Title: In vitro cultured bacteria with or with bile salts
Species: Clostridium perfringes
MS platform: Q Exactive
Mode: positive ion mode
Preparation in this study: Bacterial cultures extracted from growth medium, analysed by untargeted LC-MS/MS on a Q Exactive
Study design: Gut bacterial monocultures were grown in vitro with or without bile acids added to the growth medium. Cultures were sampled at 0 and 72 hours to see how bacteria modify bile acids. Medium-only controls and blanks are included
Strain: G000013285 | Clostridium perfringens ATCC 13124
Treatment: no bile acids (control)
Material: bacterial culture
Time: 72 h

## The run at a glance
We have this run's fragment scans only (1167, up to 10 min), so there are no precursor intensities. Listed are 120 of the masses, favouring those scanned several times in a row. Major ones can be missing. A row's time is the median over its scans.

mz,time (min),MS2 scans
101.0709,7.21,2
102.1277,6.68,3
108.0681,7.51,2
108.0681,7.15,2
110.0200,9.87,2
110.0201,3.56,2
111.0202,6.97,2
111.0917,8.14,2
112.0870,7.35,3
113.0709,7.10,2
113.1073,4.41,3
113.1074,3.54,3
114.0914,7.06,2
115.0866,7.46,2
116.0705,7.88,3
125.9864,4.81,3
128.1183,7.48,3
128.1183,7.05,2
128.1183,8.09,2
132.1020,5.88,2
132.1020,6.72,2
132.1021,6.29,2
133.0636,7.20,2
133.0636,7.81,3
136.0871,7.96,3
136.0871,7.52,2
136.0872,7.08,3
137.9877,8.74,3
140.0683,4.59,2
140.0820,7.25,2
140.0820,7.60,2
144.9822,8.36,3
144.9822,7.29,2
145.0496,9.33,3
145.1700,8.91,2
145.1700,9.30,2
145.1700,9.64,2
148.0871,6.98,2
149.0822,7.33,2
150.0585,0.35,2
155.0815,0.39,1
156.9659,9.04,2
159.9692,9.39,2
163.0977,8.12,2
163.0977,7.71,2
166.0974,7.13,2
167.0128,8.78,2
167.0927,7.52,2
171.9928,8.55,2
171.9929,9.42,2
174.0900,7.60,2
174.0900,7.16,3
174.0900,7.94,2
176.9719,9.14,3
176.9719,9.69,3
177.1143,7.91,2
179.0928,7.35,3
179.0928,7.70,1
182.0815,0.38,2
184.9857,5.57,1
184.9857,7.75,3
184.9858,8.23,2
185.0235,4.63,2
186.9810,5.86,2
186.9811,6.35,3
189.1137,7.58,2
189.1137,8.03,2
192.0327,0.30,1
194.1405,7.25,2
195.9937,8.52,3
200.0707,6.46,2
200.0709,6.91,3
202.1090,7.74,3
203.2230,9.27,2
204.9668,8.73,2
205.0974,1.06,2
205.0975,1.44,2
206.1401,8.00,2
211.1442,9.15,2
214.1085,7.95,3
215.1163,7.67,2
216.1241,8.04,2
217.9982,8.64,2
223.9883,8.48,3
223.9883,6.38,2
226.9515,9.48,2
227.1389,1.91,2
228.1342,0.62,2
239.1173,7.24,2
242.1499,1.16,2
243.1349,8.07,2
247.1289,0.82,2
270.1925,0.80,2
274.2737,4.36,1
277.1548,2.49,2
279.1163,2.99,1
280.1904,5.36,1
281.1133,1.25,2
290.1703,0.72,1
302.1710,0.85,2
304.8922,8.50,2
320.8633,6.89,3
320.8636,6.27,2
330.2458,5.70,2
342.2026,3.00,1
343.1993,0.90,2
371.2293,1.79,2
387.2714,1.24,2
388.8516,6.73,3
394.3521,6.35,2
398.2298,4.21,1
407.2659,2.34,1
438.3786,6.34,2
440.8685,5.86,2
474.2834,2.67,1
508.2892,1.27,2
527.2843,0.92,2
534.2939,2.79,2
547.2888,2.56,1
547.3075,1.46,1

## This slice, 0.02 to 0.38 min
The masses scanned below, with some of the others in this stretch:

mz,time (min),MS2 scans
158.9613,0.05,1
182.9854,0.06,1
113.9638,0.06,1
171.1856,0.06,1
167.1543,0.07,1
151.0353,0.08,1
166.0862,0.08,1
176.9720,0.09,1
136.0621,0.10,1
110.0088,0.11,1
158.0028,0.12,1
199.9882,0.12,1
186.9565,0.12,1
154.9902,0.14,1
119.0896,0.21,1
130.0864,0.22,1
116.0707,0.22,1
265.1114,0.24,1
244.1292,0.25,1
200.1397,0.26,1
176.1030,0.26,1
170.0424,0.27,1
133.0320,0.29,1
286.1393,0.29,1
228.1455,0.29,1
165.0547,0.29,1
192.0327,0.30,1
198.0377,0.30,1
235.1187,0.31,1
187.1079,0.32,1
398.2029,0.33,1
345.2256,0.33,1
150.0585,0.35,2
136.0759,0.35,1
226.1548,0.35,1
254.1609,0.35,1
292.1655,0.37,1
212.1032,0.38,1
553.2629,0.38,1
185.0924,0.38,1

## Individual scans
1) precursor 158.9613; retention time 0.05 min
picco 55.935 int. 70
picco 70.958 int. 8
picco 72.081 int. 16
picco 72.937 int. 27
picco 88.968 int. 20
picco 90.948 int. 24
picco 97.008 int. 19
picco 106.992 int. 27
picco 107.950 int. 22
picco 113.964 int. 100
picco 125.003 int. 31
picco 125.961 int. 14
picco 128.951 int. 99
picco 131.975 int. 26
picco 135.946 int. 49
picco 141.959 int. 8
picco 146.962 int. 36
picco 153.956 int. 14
Reads as inorganic or metal-containing ion. (p = 0.80)

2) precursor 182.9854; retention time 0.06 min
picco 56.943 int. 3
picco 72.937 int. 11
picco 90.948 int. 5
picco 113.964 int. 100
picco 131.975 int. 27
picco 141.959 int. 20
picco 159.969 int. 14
Reads as inorganic or metal-containing ion. (p = 0.80)

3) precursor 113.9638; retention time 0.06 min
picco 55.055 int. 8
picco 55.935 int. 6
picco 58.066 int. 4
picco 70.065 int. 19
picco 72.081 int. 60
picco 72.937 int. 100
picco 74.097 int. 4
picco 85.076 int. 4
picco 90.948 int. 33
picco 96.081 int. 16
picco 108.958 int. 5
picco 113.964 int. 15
No annotation.

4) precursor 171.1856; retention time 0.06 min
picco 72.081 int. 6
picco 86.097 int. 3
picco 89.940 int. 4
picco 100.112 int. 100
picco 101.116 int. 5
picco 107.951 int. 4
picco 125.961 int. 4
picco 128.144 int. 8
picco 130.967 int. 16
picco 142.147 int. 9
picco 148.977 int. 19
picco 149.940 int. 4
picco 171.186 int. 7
Likely formula C10H22N2 ([M+H]+, ion C10H23N2+). (p = 0.87).
Candidates for C10H22N2 [M+H]+, with the chance of each: 0.17 N,N,N',N'-tetraethylethene-1,2-diamine, CCN(C=CN(CC)CC)CC; 0.83 not listed
Peak assignments: m/z 72.081 C4H10N+ (loss of C6H13N); m/z 100.112 C6H14N+ (loss of C4H9N); m/z 128.144 C8H18N+ (loss of C2H5N); m/z 171.186 C10H23N2+ precursor

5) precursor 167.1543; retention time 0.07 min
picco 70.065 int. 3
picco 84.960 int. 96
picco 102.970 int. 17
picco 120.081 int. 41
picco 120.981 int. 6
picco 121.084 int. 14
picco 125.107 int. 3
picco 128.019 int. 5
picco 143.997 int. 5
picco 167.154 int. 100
Best ion formula, uncertain: C10H19N2+. May be an in-source fragment. Some main peaks are unassigned, so the spectrum may be mixed.

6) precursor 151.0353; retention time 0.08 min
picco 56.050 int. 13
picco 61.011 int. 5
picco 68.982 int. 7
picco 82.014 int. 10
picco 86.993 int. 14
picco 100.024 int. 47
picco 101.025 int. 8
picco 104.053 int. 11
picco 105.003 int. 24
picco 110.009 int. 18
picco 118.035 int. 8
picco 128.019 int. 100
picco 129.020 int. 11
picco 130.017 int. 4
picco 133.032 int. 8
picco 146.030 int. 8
Probably not a sample metabolite as such: magnesium adduct ion, MgC5H7N2O2+. (p = 0.79)

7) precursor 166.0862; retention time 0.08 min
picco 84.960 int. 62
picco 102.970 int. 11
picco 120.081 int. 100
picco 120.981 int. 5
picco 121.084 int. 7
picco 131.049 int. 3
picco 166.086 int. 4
Tentatively Phenylalanine, NC(Cc1ccccc1)C(=O)O (C9H11NO2, [M+H]+). (p = 0.50).
Candidates for C9H11NO2 [M+H]+, with the chance of each: 0.50 Phenylalanine, NC(Cc1ccccc1)C(=O)O; 0.50 not listed
Peak assignments: m/z 120.081 C8H10N+ (loss of CH2O2); m/z 166.086 C9H12NO2+ precursor

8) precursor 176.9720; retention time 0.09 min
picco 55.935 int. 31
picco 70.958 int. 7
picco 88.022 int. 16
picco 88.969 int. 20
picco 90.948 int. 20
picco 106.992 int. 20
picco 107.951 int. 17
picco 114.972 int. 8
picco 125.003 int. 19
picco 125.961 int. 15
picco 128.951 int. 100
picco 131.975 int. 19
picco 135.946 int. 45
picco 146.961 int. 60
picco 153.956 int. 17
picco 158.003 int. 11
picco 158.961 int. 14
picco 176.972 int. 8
Reads as inorganic or metal-containing ion. (p = 0.80)

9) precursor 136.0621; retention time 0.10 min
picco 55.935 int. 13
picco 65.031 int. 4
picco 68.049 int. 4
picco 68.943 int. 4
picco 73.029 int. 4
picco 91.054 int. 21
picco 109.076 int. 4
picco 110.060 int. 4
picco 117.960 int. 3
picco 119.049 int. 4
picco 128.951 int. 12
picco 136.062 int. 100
Best ion formula, uncertain: C5H6N5+.

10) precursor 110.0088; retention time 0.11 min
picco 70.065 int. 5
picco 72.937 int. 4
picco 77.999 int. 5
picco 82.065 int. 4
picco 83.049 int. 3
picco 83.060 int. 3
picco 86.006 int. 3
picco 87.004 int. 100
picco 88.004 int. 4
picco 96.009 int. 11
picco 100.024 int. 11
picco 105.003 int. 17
Probably not a sample metabolite as such: magnesium adduct ion, MgC3H4NO2+. (p = 0.94)

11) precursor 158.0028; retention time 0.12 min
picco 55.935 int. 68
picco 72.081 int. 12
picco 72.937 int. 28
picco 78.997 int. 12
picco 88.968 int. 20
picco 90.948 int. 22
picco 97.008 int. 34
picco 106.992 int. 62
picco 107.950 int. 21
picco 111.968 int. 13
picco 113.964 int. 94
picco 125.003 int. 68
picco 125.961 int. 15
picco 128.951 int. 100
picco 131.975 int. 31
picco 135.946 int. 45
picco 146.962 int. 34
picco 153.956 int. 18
Reads as inorganic or metal-containing ion. (p = 0.80)

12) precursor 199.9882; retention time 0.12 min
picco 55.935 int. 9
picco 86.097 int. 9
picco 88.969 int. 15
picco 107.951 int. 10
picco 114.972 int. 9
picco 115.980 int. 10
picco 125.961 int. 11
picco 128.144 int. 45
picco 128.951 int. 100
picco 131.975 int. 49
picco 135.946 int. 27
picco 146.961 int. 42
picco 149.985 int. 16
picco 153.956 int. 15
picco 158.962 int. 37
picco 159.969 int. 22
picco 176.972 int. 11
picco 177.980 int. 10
Reads as inorganic or metal-containing ion. (p = 0.80)

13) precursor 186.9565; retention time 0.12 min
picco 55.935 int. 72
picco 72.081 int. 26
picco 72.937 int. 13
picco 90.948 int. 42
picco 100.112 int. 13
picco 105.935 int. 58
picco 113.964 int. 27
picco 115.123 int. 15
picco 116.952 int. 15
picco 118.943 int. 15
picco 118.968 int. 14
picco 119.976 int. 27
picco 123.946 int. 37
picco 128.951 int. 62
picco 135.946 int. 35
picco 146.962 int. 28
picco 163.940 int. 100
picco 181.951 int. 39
Reads as inorganic or metal-containing ion. (p = 0.80)

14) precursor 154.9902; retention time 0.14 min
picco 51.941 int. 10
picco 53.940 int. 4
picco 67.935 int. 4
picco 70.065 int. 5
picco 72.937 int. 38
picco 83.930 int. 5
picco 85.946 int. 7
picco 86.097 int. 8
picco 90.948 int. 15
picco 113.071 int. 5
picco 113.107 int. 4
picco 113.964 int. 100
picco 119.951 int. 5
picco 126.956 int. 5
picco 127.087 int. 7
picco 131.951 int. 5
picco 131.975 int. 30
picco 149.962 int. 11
Reads as inorganic or metal-containing ion. (p = 0.80)

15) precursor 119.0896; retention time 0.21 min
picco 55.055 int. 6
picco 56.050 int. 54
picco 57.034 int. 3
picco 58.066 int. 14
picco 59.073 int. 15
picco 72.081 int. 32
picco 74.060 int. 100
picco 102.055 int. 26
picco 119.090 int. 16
Best ion formula, uncertain: C5H12NO2+. What was isolated is the M+1 isotope of that ion. (p = 0.59)

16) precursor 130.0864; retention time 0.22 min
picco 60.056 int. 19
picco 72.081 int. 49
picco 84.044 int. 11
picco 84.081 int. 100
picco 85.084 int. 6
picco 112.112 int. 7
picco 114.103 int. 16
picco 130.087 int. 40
Tentatively Pipecolic acid, O=C(O)C1CCCCN1 (C6H11NO2, [M+H]+). (p = 0.63). Class: Carboxylic acids and derivatives.
Candidates for C6H11NO2 [M+H]+, with the chance of each: 0.63 Pipecolic acid, O=C(O)C1CCCCN1; 0.37 not listed
Peak assignments: m/z 72.081 C4H10N+ (loss of C2H2O2); m/z 84.044 C4H6NO+ (loss of C2H6O); m/z 84.081 C5H10N+ (loss of CH2O2); m/z 130.087 C6H12NO2+ precursor

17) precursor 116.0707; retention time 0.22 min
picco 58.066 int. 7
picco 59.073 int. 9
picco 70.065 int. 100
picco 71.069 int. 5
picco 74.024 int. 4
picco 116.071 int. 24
Ion formula C5H10NO2+; adduct and structure open. (p = 1.00). Class: Carboxylic acids and derivatives. May be an in-source fragment.
Peak assignments: m/z 58.066 C3H8N+ (loss of C2H2O2); m/z 70.065 C4H8N+ (loss of CH2O2); m/z 116.071 C5H10NO2+ precursor

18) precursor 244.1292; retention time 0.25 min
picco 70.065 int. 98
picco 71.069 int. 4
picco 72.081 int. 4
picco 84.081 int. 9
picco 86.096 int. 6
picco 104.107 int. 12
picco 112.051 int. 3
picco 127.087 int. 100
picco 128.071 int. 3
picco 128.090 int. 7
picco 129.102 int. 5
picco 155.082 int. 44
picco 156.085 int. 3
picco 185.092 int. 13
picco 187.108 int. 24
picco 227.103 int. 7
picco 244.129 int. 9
Tentatively Gly-Pro-Ala, CC(NC(=O)C1CCCN1C(=O)CN)C(=O)O or a related isomer (C10H17N3O4, [M+H]+). (p = 0.63). Class: Polypeptides.
Peak assignments: m/z 70.065 C4H8N+; m/z 72.081 C4H10N+; m/z 84.081 C5H10N+; m/z 86.096 C5H12N+; m/z 104.107 C5H14NO+; m/z 127.087 C6H11N2O+; m/z 129.102 C6H13N2O+; m/z 155.082 C7H11N2O2+ (loss of C3H7NO2); m/z 185.092 C8H13N2O3+ (loss of C2H5NO); m/z 187.108 C8H15N2O3+ (loss of C2H3NO); m/z 227.103 C10H15N2O4+ (loss of NH3); m/z 244.129 C10H18N3O4+ precursor

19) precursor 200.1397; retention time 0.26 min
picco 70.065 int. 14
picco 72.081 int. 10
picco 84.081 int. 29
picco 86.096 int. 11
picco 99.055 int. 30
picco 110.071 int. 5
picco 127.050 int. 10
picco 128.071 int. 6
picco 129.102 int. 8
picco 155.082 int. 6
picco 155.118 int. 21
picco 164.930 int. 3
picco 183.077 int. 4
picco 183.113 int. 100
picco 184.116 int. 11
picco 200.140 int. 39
Ion formula C9H18N3O2+; adduct and structure open. (p = 0.99). Class: Carboxylic acids and derivatives.
Candidates for C9H17N3O2 [M+H]+, with the chance of each: 0.27 3-(4-aminobutyl)-6-methylpiperazine-2,5-dione, CC1NC(=O)C(CCCCN)NC1=O; 0.73 not listed
Peak assignments: m/z 70.065 C4H8N+; m/z 72.081 C4H10N+; m/z 84.081 C5H10N+; m/z 86.096 C5H12N+; m/z 99.055 C4H7N2O+; m/z 110.071 C5H8N3+ (loss of C4H10O2); m/z 127.050 C5H7N2O2+ (loss of C4H11N); m/z 128.071 C6H10NO2+ (loss of C3H8N2); m/z 129.102 C6H13N2O+ (loss of C3H5NO); m/z 155.082 C7H11N2O2+ (loss of C2H7N); m/z 155.118 C8H15N2O+ (loss of CH3NO); m/z 183.113 C9H15N2O2+ (loss of NH3); m/z 200.140 C9H18N3O2+ precursor

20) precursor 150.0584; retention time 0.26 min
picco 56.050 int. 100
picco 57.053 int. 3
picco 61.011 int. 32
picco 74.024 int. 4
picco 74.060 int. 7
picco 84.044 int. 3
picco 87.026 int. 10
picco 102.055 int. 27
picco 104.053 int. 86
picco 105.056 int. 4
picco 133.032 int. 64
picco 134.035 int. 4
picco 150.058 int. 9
C5H11NO2S, seen as [M+H]+. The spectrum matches Methionine, CSCCC(N)C(=O)O (MSI level 2). Regioisomers cannot be ruled out by MS2.
Peak assignments: m/z 56.050 C3H6N+ (loss of C2H6O2S); m/z 61.011 C2H5S+ (loss of C3H7NO2); m/z 74.024 C2H4NO2+ (loss of C3H8S); m/z 74.060 C3H8NO+ (loss of C2H4OS); m/z 84.044 C4H6NO+; m/z 87.026 C4H7S+ (loss of CH5NO2); m/z 102.055 C4H8NO2+ (loss of CH4S); m/z 104.053 C4H10NS+ (loss of CH2O2); m/z 133.032 C5H9O2S+ (loss of NH3); m/z 150.058 C5H12NO2S+ precursor

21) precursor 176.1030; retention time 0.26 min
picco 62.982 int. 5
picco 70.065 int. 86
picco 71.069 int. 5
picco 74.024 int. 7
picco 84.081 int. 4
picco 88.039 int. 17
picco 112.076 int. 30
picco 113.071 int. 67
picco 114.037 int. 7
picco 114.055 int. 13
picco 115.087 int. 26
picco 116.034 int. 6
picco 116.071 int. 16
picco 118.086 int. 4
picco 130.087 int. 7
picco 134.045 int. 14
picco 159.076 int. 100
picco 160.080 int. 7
Formula C6H13N3O3, ion [M+H]+. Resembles Citrulline (NC(=O)NCCCC(N)C(=O)O) but not peak for peak; possibly an isomer.
Peak assignments: m/z 70.065 C4H8N+; m/z 113.071 C5H9N2O+ (loss of CH5NO2); m/z 114.055 C5H8NO2+ (loss of CH6N2O); m/z 115.087 C5H11N2O+ (loss of CH3NO2); m/z 116.071 C5H10NO2+ (loss of CH4N2O); m/z 159.076 C6H11N2O3+ (loss of NH3)

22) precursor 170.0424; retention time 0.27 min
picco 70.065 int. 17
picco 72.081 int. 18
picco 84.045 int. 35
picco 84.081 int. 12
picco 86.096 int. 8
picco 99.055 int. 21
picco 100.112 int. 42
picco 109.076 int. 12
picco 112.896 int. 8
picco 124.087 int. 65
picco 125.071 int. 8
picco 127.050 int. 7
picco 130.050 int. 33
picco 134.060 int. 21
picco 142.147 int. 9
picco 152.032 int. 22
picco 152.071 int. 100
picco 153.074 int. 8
Ion formula C5H9NNaO4+; adduct and structure open. Some main peaks are unassigned, so the spectrum may be mixed.

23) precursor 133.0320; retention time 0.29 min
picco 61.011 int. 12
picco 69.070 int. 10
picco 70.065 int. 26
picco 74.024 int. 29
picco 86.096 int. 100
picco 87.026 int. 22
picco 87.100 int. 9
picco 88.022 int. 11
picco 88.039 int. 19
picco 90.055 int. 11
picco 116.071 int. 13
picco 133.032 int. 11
Elutes with scan 20, and together they fit one molecule, C5H11NO2S, as [M+H]+ there and [M+H-NH3]+ here. Without that clue: Precursor loses CH2O2 to 87.026. Low-mass fragments fit 69.070 C5H9+.

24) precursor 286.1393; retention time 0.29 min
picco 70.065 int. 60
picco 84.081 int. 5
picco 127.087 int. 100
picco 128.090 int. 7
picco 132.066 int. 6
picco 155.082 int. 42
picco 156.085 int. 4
Likely Glycyl-prolyl-hydroxyproline, NCC(=O)N1CCCC1C(=O)N1CC(O)CC1C(=O)O or a close isomer (C12H19N3O5, [M+H]+). (p = 0.78). Class: Carboxylic acids and derivatives.
Peak assignments: m/z 70.065 C4H8N+; m/z 84.081 C5H10N+; m/z 127.087 C6H11N2O+; m/z 132.066 C5H10NO3+; m/z 155.082 C7H11N2O2+

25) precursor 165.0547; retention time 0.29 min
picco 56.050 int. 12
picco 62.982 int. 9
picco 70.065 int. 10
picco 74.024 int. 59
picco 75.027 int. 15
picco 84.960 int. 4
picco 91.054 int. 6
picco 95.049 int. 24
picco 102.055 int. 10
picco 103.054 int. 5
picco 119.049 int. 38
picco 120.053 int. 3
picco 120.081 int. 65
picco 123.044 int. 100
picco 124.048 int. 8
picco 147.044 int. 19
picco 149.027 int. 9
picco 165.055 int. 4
Precursor loses H2O to 147.044, C2H2O to 123.044, CH2O2 to 119.049. Low-mass fragments fit 123.044 C7H7O2+, 102.055 C4H8NO2+, 91.054 C7H7+, 56.050 C3H6N+.

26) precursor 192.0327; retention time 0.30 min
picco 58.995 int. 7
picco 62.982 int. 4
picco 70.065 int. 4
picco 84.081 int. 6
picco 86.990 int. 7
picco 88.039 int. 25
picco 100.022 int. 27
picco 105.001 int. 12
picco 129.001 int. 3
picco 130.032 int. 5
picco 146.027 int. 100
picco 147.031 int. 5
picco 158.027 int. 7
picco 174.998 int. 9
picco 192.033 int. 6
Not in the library, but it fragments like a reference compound (O=C(O)CC(NCCS)C(=O)O) offset by -2.0157 = -H2. 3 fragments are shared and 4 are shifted. Ion C6H10NO4S+, neutral C6H9NO4S. Reads as two fewer hydrogens (one more ring or double bond). The link is tentative.
Peak assignments: m/z 58.995 C2H3S+; m/z 86.990 C3H3OS+; m/z 88.039 C3H6NO2+; m/z 100.022 C4H6NS+ (loss of C2H4O4); m/z 105.001 C3H5O2S+ (loss of C3H5NO2); m/z 129.001 C5H5O2S+ (loss of CH5NO2); m/z 146.027 C5H8NO2S+ (loss of CH2O2); m/z 192.033 C6H10NO4S+ precursor

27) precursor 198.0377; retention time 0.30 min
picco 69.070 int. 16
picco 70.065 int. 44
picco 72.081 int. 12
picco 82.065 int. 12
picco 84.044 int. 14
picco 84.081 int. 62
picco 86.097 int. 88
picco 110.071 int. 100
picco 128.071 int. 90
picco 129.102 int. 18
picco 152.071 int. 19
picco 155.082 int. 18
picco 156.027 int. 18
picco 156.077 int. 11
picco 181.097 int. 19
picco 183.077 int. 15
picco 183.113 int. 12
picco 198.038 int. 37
Best ion formula, uncertain: C6H9NNaO5+. This ion alone may not settle the call. Some main peaks are unassigned, so the spectrum may be mixed.

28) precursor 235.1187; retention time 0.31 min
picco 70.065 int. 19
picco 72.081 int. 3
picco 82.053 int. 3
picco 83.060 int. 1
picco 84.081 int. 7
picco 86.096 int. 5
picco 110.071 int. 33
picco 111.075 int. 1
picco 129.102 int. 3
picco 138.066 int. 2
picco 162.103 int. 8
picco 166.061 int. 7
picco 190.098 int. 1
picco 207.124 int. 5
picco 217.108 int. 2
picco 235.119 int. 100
Ion formula C11H15N4O2+; adduct and structure open. (p = 1.00). Class: Carboxylic acids and derivatives.
Peak assignments: m/z 70.065 C4H8N+; m/z 72.081 C4H10N+; m/z 84.081 C5H10N+; m/z 86.096 C5H12N+; m/z 110.071 C5H8N3+; m/z 138.066 C6H8N3O+ (loss of C5H7NO); m/z 162.103 C9H12N3+ (loss of C2H3NO2); m/z 166.061 C7H8N3O2+ (loss of C4H7N); m/z 207.124 C10H15N4O+ (loss of CO); m/z 217.108 C11H13N4O+ (loss of H2O); m/z 235.119 C11H15N4O2+ precursor

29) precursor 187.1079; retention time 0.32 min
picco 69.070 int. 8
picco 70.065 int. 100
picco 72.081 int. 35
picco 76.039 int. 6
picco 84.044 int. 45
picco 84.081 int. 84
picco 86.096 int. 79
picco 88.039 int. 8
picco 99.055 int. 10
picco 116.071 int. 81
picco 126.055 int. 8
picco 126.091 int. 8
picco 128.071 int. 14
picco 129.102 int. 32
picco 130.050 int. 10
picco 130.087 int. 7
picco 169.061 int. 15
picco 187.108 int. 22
Ion formula C8H15N2O3+; adduct and structure open. (p = 1.00). Class: Carboxylic acids and derivatives.
Peak assignments: m/z 69.070 C5H9+; m/z 70.065 C4H8N+; m/z 72.081 C4H10N+; m/z 76.039 C2H6NO2+; m/z 84.044 C4H6NO+; m/z 84.081 C5H10N+; m/z 86.096 C5H12N+; m/z 88.039 C3H6NO2+ (loss of C5H9NO); m/z 99.055 C4H7N2O+ (loss of C4H8O2); m/z 116.071 C5H10NO2+ (loss of C3H5NO); m/z 126.055 C6H8NO2+ (loss of C2H7NO); m/z 126.091 C7H12NO+ (loss of CH3NO2); m/z 128.071 C6H10NO2+ (loss of C2H5NO); m/z 129.102 C6H13N2O+ (loss of C2H2O2); m/z 130.050 C5H8NO3+ (loss of C3H7N); m/z 130.087 C6H12NO2+ (loss of C2H3NO); m/z 187.108 C8H15N2O3+ precursor

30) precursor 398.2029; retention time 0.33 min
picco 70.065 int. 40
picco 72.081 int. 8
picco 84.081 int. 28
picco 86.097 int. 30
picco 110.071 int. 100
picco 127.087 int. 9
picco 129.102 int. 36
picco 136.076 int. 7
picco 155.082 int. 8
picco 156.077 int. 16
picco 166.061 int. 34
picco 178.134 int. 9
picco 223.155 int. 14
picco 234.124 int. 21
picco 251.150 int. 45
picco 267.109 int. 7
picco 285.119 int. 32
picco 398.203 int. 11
Tentatively CC(C)CC(NC(=O)C(N)Cc1cnc[nH]1)C(=O)NC(CCC(=O)O)C(=O)O or a related isomer (C17H27N5O6, [M+H]+). (p = 0.51). Class: Polypeptides.
Peak assignments: m/z 70.065 C4H8N+; m/z 72.081 C4H10N+; m/z 84.081 C5H10N+; m/z 86.097 C5H12N+; m/z 110.071 C5H8N3+; m/z 127.087 C6H11N2O+; m/z 129.102 C6H13N2O+; m/z 136.076 C8H10NO+; m/z 155.082 C7H11N2O2+; m/z 156.077 C6H10N3O2+; m/z 166.061 C7H8N3O2+; m/z 178.134 C10H16N3+; m/z 234.124 C12H16N3O2+; m/z 267.109 C11H15N4O4+; m/z 285.119 C11H17N4O5+; m/z 398.203 C17H28N5O6+ precursor

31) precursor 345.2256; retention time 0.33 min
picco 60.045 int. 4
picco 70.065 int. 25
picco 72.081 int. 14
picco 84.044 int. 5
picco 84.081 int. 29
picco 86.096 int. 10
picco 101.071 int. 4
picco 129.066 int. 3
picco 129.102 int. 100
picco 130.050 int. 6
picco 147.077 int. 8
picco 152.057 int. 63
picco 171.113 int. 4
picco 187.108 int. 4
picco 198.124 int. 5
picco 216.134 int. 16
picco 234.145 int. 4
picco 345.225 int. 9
Likely formula C14H28N6O4 ([M+H]+, ion C14H29N6O4+). A better scan would help confirm this. (p = 0.77).
Peak assignments: m/z 60.045 C2H6NO+; m/z 70.065 C4H8N+; m/z 72.081 C4H10N+; m/z 84.044 C4H6NO+; m/z 84.081 C5H10N+; m/z 86.096 C5H12N+; m/z 129.102 C6H13N2O+; m/z 130.050 C5H8NO3+; m/z 147.077 C5H11N2O3+; m/z 152.057 C5H6N5O+; m/z 187.108 C8H15N2O3+; m/z 198.124 C9H16N3O2+; m/z 216.134 C9H18N3O3+; m/z 345.225 C14H29N6O4+ precursor

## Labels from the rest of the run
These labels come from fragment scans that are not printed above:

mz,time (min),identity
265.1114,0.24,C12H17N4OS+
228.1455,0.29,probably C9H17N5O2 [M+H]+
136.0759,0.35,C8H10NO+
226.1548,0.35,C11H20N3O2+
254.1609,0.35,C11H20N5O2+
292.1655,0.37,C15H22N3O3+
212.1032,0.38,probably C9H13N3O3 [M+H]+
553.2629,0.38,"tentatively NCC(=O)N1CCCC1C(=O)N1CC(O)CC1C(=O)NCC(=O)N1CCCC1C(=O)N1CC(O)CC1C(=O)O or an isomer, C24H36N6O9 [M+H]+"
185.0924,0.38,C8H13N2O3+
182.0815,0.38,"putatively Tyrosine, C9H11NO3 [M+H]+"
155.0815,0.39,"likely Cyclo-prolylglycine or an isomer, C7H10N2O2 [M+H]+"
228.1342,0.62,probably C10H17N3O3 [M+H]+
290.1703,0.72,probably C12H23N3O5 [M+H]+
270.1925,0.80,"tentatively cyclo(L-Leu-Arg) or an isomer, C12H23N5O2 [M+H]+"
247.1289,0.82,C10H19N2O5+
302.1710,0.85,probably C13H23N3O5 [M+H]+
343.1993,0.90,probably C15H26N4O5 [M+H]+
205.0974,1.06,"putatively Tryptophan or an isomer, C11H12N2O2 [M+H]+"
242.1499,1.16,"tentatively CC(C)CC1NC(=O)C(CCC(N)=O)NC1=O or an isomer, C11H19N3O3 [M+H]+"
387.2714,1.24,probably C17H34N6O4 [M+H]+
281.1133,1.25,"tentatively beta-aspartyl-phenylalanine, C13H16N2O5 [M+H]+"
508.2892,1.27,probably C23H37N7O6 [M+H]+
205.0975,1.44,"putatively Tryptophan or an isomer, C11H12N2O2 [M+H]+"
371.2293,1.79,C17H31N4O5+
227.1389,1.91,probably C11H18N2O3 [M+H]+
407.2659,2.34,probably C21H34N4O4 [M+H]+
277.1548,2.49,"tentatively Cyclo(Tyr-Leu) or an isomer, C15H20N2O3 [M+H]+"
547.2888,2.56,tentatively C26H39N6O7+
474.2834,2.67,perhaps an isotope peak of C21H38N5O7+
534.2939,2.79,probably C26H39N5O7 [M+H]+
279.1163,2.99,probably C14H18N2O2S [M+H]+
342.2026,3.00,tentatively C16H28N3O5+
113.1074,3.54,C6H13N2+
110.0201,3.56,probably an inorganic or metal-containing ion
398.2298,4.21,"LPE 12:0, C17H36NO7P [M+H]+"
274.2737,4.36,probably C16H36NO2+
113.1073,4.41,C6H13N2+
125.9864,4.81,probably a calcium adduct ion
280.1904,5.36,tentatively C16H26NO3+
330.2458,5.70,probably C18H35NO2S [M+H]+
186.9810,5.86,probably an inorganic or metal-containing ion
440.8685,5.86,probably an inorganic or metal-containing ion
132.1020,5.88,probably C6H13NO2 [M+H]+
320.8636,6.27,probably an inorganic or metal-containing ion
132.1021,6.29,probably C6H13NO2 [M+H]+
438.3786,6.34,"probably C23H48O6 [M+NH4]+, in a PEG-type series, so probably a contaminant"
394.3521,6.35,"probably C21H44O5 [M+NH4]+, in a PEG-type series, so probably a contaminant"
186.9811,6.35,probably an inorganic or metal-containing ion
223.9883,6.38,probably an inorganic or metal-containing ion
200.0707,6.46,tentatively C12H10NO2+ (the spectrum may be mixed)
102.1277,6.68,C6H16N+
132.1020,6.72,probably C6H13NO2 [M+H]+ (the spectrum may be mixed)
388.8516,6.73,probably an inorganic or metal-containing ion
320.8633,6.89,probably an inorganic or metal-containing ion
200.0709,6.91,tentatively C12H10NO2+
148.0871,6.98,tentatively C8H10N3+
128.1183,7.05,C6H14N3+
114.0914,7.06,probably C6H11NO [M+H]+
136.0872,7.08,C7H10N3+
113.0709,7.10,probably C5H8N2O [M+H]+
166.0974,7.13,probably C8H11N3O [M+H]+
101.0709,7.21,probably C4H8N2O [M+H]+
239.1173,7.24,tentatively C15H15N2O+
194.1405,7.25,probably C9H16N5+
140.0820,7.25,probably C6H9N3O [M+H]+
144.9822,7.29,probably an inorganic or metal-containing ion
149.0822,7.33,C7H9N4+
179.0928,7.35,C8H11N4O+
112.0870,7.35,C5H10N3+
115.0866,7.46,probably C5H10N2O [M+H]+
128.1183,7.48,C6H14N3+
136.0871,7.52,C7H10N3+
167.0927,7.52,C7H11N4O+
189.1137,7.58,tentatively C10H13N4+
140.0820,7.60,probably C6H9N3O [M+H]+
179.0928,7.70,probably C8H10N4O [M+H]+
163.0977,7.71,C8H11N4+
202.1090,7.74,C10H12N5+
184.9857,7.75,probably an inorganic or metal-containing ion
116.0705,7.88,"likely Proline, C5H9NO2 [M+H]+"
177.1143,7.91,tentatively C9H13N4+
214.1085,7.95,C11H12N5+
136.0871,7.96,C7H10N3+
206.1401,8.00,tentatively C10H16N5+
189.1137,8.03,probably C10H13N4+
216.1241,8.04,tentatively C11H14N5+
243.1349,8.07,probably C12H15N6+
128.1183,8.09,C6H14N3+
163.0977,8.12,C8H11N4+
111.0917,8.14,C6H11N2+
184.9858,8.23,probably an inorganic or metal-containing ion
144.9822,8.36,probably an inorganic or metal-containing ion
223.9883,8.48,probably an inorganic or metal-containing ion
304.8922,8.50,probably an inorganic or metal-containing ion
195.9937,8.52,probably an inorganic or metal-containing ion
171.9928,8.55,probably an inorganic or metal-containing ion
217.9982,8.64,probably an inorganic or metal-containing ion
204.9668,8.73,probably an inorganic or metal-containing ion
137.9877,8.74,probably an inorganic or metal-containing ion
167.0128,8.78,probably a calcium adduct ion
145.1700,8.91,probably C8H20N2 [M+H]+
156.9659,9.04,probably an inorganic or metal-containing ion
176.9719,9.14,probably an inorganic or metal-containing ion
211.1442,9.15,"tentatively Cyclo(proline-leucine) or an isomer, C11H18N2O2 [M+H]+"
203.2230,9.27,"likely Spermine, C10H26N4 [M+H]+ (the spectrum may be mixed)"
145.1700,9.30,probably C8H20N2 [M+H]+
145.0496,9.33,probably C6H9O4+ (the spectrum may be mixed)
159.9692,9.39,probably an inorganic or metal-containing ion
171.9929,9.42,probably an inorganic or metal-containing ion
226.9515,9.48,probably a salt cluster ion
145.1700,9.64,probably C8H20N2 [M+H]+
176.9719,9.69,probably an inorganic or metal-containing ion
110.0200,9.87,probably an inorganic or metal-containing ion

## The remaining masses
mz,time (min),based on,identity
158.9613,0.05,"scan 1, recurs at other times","probably an inorganic or metal-containing ion (perhaps background, or a peak's tail)"
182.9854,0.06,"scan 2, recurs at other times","probably an inorganic or metal-containing ion (perhaps background, or a peak's tail)"
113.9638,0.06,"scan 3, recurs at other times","unknown (perhaps background, or a peak's tail)"
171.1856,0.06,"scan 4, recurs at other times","probably C10H22N2 [M+H]+ (perhaps background, or a peak's tail)"
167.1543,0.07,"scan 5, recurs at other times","tentatively C10H19N2+ (the spectrum may be mixed) (perhaps background, or a peak's tail)"
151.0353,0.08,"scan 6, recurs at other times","probably a magnesium adduct ion (perhaps background, or a peak's tail)"
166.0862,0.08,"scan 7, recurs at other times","tentatively Phenylalanine, C9H11NO2 [M+H]+ (perhaps background, or a peak's tail)"
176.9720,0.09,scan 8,probably an inorganic or metal-containing ion
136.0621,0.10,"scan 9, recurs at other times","tentatively C5H6N5+ (perhaps background, or a peak's tail)"
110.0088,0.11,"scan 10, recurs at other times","probably a magnesium adduct ion (perhaps background, or a peak's tail)"
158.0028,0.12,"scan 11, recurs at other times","probably an inorganic or metal-containing ion (perhaps background, or a peak's tail)"
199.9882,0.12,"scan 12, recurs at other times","probably an inorganic or metal-containing ion (perhaps background, or a peak's tail)"
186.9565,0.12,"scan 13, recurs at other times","probably an inorganic or metal-containing ion (perhaps background, or a peak's tail)"
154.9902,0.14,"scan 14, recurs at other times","probably an inorganic or metal-containing ion (perhaps background, or a peak's tail)"
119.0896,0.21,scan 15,perhaps an isotope peak of C5H12NO2+
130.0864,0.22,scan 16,"tentatively Pipecolic acid, C6H11NO2 [M+H]+"
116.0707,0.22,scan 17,C5H10NO2+
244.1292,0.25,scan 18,"tentatively Gly-Pro-Ala or an isomer, C10H17N3O4 [M+H]+"
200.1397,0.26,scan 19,C9H18N3O2+
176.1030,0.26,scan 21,"tentatively Citrulline or an isomer, C6H13N3O3 [M+H]+"
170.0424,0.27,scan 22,probably C5H9NNaO4+ (the spectrum may be mixed)
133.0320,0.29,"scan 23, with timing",probably [M+H-NH3]+ of the molecule that gives 150.0585 (putatively Methionine)
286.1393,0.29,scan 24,"likely Glycyl-prolyl-hydroxyproline or an isomer, C12H19N3O5 [M+H]+"
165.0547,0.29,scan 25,unknown
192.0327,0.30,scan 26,C6H10NO4S+
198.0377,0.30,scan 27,tentatively C6H9NNaO5+ (the spectrum may be mixed)
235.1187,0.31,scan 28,C11H15N4O2+
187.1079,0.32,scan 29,C8H15N2O3+
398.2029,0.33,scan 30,"tentatively CC(C)CC(NC(=O)C(N)Cc1cnc[nH]1)C(=O)NC(CCC(=O)O)C(=O)O or an isomer, C17H27N5O6 [M+H]+"
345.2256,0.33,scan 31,probably C14H28N6O4 [M+H]+
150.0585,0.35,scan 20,"putatively Methionine, C5H11NO2S [M+H]+"
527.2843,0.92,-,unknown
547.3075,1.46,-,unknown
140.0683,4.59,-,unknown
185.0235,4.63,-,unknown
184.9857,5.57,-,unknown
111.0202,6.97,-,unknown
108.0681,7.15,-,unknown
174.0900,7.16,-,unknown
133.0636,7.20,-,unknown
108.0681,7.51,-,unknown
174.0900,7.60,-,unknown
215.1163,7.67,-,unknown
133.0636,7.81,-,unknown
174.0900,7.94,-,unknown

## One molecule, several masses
- At 0.35 min, 2 masses probably come from one molecule, putatively Methionine (C5H11NO2S): 150.0585 [M+H]+ and 133.0320 [M+H-NH3]+.